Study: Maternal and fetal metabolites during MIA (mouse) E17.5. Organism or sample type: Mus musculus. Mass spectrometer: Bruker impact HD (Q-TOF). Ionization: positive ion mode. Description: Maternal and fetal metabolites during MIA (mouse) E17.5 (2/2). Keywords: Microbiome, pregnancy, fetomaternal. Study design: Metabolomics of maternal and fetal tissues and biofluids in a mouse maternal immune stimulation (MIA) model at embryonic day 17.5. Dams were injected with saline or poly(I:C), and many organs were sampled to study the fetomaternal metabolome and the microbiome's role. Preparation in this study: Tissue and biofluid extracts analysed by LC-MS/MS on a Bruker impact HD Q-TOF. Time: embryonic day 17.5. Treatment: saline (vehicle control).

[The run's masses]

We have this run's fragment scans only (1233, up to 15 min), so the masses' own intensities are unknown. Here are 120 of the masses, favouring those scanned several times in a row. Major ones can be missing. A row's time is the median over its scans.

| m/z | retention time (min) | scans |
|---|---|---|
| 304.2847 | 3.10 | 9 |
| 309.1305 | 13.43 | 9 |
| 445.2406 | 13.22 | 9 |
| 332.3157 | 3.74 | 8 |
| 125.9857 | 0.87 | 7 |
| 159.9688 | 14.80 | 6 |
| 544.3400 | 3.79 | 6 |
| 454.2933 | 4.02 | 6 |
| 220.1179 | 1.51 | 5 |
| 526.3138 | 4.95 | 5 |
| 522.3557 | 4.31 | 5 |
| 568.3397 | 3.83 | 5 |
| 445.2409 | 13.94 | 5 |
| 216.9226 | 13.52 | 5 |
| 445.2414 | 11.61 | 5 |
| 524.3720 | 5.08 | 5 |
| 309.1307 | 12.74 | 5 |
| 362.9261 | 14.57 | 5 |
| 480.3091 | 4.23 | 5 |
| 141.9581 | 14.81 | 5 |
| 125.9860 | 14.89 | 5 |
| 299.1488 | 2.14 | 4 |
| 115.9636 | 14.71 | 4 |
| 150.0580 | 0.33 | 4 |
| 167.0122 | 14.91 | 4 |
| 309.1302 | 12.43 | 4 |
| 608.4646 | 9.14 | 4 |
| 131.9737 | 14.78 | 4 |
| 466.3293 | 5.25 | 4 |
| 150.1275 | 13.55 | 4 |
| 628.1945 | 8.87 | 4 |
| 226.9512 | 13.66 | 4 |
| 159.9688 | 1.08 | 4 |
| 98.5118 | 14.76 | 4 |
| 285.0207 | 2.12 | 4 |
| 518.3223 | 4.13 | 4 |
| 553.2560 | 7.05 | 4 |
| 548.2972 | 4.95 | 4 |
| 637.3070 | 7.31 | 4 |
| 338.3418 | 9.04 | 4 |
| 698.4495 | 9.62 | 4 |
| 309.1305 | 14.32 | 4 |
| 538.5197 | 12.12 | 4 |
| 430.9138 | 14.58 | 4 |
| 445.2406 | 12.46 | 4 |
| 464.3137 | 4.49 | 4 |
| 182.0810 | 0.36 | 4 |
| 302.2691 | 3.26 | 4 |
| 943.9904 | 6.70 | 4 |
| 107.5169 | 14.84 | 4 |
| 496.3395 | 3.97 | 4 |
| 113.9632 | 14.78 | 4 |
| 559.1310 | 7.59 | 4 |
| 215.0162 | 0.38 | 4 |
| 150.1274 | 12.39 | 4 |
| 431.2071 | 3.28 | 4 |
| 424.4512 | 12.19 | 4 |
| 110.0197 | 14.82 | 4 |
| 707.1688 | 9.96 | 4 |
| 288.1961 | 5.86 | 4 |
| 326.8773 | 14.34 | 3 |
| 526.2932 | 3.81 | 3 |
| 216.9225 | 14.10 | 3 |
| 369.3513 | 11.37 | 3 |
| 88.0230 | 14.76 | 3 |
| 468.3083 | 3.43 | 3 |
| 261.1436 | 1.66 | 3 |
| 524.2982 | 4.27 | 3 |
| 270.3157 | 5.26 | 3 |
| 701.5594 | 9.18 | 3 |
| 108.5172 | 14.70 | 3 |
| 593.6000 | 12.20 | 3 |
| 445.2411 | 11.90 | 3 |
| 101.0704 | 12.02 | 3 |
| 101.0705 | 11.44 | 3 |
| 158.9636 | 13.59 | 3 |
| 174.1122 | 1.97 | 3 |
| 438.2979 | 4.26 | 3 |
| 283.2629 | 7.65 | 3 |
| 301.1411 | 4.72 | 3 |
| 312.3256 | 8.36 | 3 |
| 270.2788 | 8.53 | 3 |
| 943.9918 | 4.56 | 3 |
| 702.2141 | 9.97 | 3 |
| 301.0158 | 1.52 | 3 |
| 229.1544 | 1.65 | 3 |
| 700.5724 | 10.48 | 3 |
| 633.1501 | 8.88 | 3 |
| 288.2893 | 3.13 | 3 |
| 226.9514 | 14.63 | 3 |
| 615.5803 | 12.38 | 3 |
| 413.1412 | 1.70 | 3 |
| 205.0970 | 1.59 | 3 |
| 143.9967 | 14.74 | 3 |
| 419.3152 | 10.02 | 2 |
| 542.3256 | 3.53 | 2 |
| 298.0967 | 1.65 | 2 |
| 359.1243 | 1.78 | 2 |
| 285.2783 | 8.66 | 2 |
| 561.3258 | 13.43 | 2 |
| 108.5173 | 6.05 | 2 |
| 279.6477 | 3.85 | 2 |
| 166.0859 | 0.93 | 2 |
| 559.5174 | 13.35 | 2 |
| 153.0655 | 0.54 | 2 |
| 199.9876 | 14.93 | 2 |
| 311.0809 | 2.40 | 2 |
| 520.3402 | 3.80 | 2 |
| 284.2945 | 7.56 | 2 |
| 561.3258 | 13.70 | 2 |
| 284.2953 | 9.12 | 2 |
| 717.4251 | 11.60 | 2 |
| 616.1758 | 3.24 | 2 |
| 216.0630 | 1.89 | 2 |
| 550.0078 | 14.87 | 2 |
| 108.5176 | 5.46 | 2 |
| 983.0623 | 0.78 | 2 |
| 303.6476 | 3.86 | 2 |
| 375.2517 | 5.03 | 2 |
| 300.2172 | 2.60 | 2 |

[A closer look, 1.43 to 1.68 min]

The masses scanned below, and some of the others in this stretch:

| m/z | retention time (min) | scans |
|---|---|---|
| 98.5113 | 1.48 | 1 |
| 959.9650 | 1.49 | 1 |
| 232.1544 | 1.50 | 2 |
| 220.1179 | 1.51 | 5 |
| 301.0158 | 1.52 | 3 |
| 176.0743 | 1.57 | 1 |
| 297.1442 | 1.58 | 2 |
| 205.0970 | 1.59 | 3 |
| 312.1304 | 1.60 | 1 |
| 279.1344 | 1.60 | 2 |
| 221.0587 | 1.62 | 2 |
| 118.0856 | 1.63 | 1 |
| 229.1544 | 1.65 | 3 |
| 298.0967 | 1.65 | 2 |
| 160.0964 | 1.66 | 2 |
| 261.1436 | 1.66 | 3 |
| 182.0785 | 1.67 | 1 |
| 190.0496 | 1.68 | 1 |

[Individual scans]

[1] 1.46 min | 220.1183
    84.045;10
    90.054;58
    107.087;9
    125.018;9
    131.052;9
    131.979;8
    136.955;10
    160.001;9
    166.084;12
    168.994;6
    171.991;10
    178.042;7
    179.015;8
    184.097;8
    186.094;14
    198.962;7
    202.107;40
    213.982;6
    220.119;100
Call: Tentatively pantothenic acid, CC(C)(CO)C(O)C(=O)NCCC(=O)O or a related isomer (C9H17NO5, [M+H]+). Estimated probability 0.55.
Candidates for C9H17NO5 [M+H]+, with the chance of each:
pantothenic acid, CC(C)(CO)C(O)C(=O)NCCC(=O)O: 33%
none of these: 67%

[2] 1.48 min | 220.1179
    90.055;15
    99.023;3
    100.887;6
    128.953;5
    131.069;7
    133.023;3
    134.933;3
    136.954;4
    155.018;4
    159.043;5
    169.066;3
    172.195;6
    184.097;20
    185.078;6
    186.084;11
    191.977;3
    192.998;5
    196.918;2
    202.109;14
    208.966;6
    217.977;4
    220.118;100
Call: C9H18NO5+; most likely C9H17NO5 as [M+H]+. No structure assigned.

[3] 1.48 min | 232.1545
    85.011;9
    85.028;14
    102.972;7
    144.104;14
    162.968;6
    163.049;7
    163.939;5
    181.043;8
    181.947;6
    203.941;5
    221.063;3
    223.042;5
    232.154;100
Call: Best ion formula, uncertain: C11H22NO4+.

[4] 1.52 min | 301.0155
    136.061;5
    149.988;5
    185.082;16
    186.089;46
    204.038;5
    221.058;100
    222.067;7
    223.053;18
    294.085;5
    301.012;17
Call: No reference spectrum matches. Candidate ion formulas, none certain: C10H10ClN4O3S+, score 0.10. Neutral losses: SO3 to 221.058.

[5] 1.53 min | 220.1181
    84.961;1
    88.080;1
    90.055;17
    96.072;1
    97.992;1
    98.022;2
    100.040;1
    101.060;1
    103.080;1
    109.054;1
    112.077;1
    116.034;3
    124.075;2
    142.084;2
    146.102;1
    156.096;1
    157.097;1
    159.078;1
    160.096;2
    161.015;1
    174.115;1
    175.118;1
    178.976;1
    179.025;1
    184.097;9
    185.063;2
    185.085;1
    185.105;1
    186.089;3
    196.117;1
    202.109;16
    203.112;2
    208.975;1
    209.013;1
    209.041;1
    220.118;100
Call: Composition C9H18NO5+; not identified further. Estimated probability 1.00. Class: Organooxygen compounds.

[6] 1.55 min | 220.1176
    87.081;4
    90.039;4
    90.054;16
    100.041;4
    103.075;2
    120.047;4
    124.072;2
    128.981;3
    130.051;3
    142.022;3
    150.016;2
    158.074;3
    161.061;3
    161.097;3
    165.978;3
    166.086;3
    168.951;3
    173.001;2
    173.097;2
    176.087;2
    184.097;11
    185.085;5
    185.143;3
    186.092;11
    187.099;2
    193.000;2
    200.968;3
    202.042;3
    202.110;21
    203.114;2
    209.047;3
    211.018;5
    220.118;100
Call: C9H18NO5+; most likely C9H17NO5 as [M+H]+. No structure assigned.

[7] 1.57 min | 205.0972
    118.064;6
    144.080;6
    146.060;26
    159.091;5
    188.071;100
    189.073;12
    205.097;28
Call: [M+H]+, C11H12N2O2, NC(Cc1c[nH]c2ccccc12)C(=O)O, Tryptophan [level 2] Could also be O=C(O)CNCc1c[nH]c2ccccc12. Class: Organoheterocyclic compounds / Indoles and derivatives.

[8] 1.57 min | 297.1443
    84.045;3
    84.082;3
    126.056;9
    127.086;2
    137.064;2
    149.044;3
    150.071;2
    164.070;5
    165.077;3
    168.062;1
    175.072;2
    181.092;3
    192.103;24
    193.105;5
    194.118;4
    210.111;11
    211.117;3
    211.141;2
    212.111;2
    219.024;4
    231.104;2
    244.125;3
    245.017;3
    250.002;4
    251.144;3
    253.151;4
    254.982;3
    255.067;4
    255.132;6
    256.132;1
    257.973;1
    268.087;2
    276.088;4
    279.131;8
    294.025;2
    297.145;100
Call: Best ion formula, uncertain: C14H21N2O5+. Estimated probability 0.68.
Candidates for C14H20N2O5 [M+H]+, with the chance of each:
4-(2,5-Diethoxy-4-nitrophenyl)morpholine, CCOc1cc([N+](=O)[O-])c(OCC)cc1N1CCOCC1: 14%
none of these: 86%

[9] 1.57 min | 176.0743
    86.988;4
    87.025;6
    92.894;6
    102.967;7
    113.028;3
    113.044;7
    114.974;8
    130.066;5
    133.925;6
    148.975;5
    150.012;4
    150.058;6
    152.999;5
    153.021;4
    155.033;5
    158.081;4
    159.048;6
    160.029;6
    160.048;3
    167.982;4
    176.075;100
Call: Composition C7H14NO2S+; not identified further. A better scan would help confirm this.

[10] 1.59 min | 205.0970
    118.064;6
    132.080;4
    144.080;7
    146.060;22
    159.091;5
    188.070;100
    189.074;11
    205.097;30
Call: [M+H]+ of Tryptophan (C11H12N2O2); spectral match. NC(Cc1c[nH]c2ccccc12)C(=O)O The spectrum does not separate it from O=C(O)CNCc1c[nH]c2ccccc12. Class: Organoheterocyclic compounds > Indoles and derivatives.

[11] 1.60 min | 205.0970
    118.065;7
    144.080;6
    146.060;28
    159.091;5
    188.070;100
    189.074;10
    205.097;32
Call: Level 2: Tryptophan | C11H12N2O2 | [M+H]+ | NC(Cc1c[nH]c2ccccc12)C(=O)O Ambiguous: O=C(O)CNCc1c[nH]c2ccccc12 fits too. Class: Indoles and derivatives.

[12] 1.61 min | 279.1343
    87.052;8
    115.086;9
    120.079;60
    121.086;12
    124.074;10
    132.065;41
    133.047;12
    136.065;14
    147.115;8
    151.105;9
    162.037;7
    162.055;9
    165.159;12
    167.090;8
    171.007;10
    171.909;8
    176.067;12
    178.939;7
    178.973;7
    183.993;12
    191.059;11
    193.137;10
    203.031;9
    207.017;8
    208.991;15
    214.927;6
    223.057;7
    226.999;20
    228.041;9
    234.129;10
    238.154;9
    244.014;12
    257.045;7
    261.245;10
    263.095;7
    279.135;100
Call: Tentatively NC(Cc1ccccc1)C(=O)N1CC(O)CC1C(=O)O or a related isomer (C14H18N2O4, [M+H]+).

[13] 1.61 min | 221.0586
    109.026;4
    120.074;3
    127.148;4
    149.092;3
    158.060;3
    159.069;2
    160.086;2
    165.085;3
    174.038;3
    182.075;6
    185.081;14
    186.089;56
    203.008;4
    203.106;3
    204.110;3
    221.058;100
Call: Best ion formula, uncertain: C10H10ClN4+. Estimated probability 0.62.

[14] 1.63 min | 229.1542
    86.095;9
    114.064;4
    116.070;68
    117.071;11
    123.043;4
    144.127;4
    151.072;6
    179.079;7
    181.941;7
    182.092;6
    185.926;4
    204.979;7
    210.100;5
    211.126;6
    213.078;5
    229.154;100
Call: C11H21N2O3+; most likely C11H20N2O3 as [M+H]+. No structure assigned. Estimated probability 0.75. Class: Carboxylic acids and derivatives.

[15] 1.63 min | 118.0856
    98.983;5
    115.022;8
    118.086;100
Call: Best ion formula, uncertain: C5H12NO2+. A better scan would help confirm this.

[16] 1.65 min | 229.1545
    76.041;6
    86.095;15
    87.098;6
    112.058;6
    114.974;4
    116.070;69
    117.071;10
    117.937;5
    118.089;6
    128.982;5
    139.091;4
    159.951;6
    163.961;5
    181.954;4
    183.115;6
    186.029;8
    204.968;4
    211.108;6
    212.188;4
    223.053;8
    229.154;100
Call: C11H21N2O3+; most likely C11H20N2O3 as [M+H]+. No structure assigned. Estimated probability 0.94. Class: Carboxylic acids and derivatives.

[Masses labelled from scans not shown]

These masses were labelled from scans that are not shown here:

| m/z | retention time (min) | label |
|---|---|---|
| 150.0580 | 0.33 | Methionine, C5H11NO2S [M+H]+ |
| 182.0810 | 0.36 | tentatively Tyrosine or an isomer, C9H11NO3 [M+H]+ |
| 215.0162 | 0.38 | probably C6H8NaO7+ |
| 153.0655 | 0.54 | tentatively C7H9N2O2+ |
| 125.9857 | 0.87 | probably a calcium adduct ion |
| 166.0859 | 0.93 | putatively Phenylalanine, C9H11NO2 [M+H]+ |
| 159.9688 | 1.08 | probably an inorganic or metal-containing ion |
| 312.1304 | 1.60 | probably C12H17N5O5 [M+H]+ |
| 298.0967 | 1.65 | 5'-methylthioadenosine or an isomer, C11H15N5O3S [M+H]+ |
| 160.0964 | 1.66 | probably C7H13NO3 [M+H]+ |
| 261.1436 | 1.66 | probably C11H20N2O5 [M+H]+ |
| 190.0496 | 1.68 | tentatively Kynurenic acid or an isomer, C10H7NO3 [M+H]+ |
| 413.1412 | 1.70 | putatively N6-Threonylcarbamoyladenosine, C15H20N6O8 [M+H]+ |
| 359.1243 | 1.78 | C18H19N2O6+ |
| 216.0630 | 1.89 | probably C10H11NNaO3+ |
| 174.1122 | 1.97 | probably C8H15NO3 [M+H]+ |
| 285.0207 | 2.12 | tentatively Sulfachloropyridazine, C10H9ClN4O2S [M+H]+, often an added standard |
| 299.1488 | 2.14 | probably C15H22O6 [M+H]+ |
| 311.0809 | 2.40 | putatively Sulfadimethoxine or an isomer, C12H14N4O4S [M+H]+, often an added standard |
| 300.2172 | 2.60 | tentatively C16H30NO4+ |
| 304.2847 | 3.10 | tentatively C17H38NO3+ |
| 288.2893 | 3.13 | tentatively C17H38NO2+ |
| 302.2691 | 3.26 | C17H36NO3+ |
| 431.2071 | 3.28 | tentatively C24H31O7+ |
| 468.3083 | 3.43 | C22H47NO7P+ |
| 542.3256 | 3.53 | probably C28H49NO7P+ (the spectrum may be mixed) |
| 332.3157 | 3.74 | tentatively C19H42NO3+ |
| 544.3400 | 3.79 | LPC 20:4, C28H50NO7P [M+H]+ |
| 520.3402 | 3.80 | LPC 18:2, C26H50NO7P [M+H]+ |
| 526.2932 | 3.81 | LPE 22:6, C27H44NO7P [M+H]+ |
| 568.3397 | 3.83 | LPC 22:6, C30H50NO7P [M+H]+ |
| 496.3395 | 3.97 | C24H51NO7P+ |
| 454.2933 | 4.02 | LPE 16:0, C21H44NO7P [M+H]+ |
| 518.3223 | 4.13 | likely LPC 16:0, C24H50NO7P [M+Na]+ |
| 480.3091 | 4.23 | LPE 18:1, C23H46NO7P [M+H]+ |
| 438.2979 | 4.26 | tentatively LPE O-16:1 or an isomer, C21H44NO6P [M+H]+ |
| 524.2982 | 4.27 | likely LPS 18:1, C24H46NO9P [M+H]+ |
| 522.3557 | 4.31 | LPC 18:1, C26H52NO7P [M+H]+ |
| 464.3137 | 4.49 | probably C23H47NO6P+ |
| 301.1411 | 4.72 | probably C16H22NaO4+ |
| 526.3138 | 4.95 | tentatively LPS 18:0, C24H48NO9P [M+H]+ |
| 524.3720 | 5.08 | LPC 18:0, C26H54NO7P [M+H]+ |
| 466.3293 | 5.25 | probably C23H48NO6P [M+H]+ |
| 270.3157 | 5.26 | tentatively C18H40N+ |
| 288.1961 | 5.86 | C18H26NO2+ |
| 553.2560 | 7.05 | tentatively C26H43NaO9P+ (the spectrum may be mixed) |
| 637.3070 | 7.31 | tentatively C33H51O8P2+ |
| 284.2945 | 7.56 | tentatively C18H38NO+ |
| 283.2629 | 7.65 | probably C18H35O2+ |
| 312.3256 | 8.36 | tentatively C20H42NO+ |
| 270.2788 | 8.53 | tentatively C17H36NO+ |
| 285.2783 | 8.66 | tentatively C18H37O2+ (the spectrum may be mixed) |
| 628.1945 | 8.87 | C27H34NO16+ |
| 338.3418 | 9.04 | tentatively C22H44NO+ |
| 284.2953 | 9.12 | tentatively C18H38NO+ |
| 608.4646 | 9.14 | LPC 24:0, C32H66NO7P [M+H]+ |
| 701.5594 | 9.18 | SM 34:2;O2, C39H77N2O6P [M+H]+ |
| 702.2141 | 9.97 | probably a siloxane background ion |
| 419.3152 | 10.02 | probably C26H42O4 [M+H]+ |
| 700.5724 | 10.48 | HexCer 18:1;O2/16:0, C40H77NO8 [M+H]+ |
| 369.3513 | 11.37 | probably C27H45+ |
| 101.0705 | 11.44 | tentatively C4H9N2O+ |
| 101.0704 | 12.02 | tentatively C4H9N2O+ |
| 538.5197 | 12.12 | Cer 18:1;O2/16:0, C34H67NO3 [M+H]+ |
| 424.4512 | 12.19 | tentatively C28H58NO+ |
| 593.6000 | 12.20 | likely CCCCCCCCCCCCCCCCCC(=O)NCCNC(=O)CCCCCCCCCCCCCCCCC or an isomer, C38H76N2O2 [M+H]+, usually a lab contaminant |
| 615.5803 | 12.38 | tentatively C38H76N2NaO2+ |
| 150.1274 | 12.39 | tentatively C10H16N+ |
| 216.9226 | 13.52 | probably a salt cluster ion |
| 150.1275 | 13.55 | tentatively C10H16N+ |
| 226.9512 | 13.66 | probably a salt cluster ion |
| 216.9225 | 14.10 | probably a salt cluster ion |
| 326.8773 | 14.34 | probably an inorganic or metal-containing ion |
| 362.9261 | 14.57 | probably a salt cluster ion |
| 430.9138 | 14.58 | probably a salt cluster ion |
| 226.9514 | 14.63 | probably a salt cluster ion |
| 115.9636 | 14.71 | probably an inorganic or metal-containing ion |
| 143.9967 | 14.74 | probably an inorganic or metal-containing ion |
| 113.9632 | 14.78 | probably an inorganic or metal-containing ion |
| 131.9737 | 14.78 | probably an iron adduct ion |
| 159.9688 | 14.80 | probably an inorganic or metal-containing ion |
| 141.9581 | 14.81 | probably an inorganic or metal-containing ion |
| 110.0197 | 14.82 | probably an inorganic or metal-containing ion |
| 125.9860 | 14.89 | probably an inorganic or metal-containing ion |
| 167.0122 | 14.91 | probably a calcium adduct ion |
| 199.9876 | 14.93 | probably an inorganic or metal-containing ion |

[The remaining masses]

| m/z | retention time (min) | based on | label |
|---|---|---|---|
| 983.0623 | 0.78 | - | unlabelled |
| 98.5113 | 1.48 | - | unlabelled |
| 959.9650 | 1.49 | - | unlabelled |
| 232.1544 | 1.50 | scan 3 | tentatively C11H22NO4+ |
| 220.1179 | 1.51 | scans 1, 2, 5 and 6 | tentatively pantothenic acid or an isomer, C9H17NO5 [M+H]+ |
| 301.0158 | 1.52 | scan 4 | unlabelled |
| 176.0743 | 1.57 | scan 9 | probably C7H14NO2S+ |
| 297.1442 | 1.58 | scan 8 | tentatively C14H21N2O5+ |
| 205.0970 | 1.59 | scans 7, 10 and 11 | putatively Tryptophan or an isomer, C11H12N2O2 [M+H]+ |
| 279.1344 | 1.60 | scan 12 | tentatively NC(Cc1ccccc1)C(=O)N1CC(O)CC1C(=O)O or an isomer, C14H18N2O4 [M+H]+ |
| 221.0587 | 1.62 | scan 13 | tentatively C10H10ClN4+ |
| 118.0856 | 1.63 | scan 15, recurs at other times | tentatively C5H12NO2+ (perhaps background, or a peak's tail) |
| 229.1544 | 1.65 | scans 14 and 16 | probably C11H20N2O3 [M+H]+ |
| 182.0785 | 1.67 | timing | probably [M+Na]+ of the molecule that gives 160.0964 (C7H13NO3) |
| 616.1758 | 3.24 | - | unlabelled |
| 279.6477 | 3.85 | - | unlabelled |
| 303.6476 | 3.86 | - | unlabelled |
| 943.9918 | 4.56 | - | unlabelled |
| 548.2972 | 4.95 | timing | probably [M+Na]+ of the molecule that gives 526.3138 (tentatively LPS 18:0) |
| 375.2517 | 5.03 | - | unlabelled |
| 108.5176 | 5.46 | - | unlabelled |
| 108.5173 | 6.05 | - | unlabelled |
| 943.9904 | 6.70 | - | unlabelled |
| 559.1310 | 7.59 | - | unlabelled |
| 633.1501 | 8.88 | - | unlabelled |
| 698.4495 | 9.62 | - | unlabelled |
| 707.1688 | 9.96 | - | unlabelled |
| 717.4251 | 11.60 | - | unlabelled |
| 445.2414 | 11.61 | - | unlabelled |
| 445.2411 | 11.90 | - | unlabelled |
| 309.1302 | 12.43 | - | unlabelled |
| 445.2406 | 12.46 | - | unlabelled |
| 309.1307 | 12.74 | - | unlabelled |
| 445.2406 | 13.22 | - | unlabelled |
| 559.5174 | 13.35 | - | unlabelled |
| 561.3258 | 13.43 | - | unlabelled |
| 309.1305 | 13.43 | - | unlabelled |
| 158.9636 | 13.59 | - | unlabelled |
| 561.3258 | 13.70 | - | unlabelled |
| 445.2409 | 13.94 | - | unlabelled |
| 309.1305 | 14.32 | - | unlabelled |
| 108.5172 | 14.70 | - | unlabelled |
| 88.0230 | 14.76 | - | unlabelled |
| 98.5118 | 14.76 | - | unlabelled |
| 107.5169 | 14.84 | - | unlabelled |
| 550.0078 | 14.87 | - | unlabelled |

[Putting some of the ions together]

- At 1.66 min, 2 masses probably come from one molecule, C7H13NO3: 160.0964 [M+H]+ and 182.0785 [M+Na]+.
- At 4.95 min, 2 masses probably come from one molecule, tentatively LPS 18:0 (C24H48NO9P): 526.3138 [M+H]+ and 548.2972 [M+Na]+.